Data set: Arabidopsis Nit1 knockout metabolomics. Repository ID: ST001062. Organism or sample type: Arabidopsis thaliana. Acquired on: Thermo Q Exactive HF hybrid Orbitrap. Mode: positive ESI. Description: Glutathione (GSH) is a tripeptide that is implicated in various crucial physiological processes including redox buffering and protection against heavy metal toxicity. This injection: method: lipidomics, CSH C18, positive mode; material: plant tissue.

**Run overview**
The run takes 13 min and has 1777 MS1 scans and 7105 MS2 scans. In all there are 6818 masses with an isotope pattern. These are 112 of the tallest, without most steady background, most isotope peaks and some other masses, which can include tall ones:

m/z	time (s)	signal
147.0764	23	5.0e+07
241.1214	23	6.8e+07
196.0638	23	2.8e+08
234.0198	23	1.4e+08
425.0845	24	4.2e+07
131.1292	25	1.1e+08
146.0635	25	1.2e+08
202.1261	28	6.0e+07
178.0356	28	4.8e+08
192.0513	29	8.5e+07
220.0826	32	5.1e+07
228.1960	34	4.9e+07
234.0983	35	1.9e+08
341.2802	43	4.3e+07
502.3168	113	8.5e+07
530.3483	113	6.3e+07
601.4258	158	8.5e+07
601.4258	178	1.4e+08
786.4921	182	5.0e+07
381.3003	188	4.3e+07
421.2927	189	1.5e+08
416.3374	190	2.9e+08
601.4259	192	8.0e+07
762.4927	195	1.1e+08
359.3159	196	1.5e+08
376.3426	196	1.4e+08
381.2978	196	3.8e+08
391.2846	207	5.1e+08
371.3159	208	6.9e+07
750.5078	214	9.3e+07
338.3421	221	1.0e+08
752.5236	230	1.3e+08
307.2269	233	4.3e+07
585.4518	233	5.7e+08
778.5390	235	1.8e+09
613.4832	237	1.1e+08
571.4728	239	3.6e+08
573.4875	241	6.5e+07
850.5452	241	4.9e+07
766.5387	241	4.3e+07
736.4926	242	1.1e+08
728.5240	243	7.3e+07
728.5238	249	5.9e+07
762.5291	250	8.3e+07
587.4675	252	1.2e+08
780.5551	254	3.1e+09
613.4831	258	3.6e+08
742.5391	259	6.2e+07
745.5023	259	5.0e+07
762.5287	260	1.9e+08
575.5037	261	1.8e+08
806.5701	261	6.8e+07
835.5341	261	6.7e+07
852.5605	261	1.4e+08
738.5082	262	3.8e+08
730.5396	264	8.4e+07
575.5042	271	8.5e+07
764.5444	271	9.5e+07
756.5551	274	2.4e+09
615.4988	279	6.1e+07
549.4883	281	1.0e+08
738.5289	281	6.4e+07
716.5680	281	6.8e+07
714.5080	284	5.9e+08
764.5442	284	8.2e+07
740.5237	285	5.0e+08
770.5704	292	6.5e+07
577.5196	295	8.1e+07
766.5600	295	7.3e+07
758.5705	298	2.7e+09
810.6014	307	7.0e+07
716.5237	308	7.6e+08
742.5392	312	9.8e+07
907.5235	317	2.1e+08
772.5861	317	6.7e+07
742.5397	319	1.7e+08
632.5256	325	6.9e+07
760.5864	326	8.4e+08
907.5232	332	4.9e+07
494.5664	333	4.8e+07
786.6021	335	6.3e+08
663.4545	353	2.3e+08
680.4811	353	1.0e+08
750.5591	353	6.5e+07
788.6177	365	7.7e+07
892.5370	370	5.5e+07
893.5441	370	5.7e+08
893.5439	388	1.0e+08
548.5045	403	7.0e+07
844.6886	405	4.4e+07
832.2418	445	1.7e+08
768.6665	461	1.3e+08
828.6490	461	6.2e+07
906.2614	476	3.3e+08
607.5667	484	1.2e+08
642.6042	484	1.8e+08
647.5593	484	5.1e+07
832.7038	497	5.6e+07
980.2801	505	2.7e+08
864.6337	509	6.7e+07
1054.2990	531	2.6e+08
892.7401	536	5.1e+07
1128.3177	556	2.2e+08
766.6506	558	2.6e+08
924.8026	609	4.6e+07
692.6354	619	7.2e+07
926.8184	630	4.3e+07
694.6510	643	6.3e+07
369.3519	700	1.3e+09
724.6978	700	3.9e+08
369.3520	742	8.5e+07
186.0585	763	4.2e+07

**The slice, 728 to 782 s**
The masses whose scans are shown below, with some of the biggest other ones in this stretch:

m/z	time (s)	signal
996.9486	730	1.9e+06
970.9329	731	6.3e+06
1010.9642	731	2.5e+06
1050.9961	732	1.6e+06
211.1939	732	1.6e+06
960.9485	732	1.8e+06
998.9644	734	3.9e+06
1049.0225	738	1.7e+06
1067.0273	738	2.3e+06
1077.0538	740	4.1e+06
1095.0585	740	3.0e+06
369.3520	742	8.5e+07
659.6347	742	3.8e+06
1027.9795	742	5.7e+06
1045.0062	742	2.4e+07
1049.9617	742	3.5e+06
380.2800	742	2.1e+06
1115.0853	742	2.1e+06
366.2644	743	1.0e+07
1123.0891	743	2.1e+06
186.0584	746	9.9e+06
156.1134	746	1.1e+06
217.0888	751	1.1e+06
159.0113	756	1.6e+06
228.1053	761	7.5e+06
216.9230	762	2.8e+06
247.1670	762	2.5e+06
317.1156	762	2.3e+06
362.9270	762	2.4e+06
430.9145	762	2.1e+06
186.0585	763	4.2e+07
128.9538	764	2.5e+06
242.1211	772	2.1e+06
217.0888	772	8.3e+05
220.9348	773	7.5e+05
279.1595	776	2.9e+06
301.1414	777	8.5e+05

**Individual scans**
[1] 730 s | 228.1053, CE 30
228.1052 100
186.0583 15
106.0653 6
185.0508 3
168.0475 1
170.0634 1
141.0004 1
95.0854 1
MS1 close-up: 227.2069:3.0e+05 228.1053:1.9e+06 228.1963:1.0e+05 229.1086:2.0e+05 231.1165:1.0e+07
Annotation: Neutral losses: C3H6 to 186.0583. Candidate ion formulas, none certain: C11H18NO2S+ 0.89. The first would be C11H17NO2S as [M+H]+. Assuming C11H18NO2S+: peaks explained: 186.0583 C8H12NO2S+, 170.0634 C8H12NOS+, 168.0475 C8H10NOS+, 141.0004 C6H5O2S+, 106.0653 C7H8N+. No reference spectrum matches.

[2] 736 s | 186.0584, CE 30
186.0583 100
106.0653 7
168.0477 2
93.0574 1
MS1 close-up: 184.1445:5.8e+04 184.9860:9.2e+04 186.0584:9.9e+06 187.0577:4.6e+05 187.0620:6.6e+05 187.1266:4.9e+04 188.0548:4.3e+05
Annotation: Best ion formula, uncertain: C8H12NO2S+. The call may need more than this one scan. Confidence 0.81.
Peak assignments:
  93.0574 C6H7N+•
  106.0653 C7H8N+ (CH4O2S lost)
  168.0477 C8H10NOS+ (H2O lost)
  186.0583 precursor

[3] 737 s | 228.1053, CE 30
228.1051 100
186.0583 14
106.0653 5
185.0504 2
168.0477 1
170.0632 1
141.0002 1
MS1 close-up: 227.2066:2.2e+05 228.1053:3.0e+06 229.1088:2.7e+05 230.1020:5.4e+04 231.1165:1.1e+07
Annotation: Neutral losses: C3H6 to 186.0583. Candidate ion formulas, none certain: C11H18NO2S+ 0.88. The first would be C11H17NO2S as [M+H]+. Assuming C11H18NO2S+: assigned ions: 186.0583 C8H12NO2S+, 170.0632 C8H12NOS+, 168.0477 C8H10NOS+, 141.0002 C6H5O2S+, 106.0653 C7H8N+. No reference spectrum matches.

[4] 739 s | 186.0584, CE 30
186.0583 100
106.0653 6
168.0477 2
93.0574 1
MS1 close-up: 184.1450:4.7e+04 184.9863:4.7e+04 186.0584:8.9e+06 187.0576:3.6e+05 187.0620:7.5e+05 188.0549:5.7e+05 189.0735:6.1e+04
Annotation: Best ion formula, uncertain: C8H12NO2S+. The call may need more than this one scan. Confidence 0.82.
Peak assignments:
  93.0574 C6H7N+•
  106.0653 C7H8N+ (CH4O2S lost)
  168.0477 C8H10NOS+ (H2O lost)
  186.0583 precursor

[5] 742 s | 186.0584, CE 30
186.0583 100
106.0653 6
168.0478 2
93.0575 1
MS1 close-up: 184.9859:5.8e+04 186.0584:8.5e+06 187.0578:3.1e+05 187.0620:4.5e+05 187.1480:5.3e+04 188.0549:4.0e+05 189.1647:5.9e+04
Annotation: Best ion formula, uncertain: C8H12NO2S+. The call may need more than this one scan. Confidence 0.82.
Peak assignments:
  93.0575 C6H7N+•
  106.0653 C7H8N+ (CH4O2S lost)
  168.0478 C8H10NOS+ (H2O lost)
  186.0583 precursor

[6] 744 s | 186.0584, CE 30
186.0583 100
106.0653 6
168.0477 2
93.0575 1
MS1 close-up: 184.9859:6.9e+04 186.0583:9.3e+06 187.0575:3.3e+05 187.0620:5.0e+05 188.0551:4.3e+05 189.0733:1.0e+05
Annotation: Best ion formula, uncertain: C8H12NO2S+. The call may need more than this one scan. Confidence 0.82.
Peak assignments:
  93.0575 C6H7N+•
  106.0653 C7H8N+ (CH4O2S lost)
  168.0477 C8H10NOS+ (H2O lost)
  186.0583 precursor

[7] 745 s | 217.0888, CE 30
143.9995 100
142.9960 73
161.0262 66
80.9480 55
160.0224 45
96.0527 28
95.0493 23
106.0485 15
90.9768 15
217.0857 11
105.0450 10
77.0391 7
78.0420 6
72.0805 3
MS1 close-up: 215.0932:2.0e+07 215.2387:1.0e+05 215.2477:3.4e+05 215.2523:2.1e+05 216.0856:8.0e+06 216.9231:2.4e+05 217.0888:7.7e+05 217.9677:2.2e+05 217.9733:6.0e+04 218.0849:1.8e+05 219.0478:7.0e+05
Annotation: Neutral losses: C4H8 to 161.0262. Small ions: 95.0493 C6H7O+. No confident formula. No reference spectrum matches.

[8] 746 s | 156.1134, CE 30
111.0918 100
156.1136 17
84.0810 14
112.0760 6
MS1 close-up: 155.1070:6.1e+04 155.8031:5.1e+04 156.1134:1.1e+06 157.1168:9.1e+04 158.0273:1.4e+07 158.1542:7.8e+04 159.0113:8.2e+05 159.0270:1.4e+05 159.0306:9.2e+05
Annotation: Likely formula C7H13N3O ([M+H]+, ion C7H14N3O+). Confidence 0.71. Likely class: Carboxylic acids and derivatives.
Peak assignments:
  84.0810 C5H10N+ (C2H4N2O lost)
  111.0918 C6H11N2+ (CH3NO lost)
  112.0760 C6H10NO+ (CH4N2 lost)
  156.1136 precursor

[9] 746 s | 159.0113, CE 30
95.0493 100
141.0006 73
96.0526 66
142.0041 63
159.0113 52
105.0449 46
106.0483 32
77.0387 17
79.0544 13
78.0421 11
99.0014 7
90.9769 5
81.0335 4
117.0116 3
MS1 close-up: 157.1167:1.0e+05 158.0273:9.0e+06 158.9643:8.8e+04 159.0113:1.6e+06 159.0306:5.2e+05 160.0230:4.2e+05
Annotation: Benzenesulfonic acid, O=S(=O)(O)c1ccccc1; C6H6O3S, [M+H]+. No standard was run.

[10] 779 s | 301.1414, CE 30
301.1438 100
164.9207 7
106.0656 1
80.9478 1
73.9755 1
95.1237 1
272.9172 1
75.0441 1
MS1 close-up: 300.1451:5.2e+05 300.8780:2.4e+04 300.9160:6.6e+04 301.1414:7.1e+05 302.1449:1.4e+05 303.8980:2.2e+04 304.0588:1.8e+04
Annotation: Small ions: 106.0656 C7H8N+, 75.0441 C3H7O2+. No confident formula. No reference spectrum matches.

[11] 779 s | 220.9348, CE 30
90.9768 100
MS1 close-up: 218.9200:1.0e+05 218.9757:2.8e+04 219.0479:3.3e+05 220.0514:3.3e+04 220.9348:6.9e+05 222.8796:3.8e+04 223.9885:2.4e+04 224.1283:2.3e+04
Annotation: Reads as inorganic or metal-containing ion. Confidence 0.65.

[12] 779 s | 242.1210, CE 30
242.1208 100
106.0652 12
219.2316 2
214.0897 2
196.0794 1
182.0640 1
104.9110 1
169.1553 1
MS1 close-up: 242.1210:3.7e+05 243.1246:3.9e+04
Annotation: Best ion formula, uncertain: C12H20NO2S+. The call may need more than this one scan. Confidence 0.71.
Peak assignments:
  106.0652 C7H8N+
  182.0640 C9H12NOS+ (C3H8O lost)
  196.0794 C10H14NOS+ (C2H6O lost)
  214.0897 C10H16NO2S+ (C2H4 lost)
  242.1208 precursor

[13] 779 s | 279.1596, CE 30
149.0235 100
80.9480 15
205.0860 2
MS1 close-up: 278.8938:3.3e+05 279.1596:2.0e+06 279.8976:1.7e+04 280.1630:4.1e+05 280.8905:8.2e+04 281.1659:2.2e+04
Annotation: Likely formula C16H22O4 ([M+H]+, ion C16H23O4+). Confidence 0.85.
Structure candidates for C16H22O4 [M+H]+, most likely first:
  Dibutyl phthalate, CCCCOC(=O)c1ccccc1C(=O)OCCCC 0.44
  something else 0.56
Peak assignments:
  149.0235 C8H5O3+

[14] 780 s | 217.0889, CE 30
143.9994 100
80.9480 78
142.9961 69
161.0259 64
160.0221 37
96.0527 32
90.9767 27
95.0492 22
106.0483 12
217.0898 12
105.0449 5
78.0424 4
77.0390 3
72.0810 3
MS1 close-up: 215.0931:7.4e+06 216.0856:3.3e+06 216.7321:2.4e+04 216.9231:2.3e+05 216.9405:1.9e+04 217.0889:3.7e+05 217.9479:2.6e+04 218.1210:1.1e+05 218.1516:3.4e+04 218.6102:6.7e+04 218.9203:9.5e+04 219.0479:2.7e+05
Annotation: Neutral losses: C4H8 to 161.0259. Small ions: 95.0492 C6H7O+. No confident formula. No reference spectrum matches.

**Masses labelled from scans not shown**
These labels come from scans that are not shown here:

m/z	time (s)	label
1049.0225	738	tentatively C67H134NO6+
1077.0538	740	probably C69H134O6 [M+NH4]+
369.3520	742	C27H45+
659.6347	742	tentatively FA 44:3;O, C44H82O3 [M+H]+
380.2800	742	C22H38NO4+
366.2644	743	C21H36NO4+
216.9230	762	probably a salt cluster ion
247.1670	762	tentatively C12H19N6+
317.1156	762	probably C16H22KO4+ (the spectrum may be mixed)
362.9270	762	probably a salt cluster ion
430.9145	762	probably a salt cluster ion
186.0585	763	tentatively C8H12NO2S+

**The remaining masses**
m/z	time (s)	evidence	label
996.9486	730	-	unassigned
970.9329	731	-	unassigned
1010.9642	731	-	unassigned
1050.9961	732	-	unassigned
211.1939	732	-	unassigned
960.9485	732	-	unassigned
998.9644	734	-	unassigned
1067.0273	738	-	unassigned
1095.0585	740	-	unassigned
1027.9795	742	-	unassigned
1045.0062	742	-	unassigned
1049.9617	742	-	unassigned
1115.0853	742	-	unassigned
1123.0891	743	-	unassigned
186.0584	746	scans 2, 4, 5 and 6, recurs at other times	tentatively C8H12NO2S+ (perhaps background, or a peak's tail)
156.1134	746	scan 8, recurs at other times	probably C7H13N3O [M+H]+ (perhaps background, or a peak's tail)
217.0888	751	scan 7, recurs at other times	unassigned (perhaps background, or a peak's tail)
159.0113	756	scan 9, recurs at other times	likely Benzenesulfonic acid, C6H6O3S [M+H]+, usually a lab contaminant (perhaps background, or a peak's tail)
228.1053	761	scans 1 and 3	unassigned
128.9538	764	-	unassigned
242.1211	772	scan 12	tentatively C12H20NO2S+
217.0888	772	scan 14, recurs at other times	unassigned (perhaps background, or a peak's tail)
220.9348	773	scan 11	probably an inorganic or metal-containing ion
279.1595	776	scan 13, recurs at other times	probably C16H22O4 [M+H]+ (perhaps background, or a peak's tail)
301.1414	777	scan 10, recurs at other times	unassigned (perhaps background, or a peak's tail)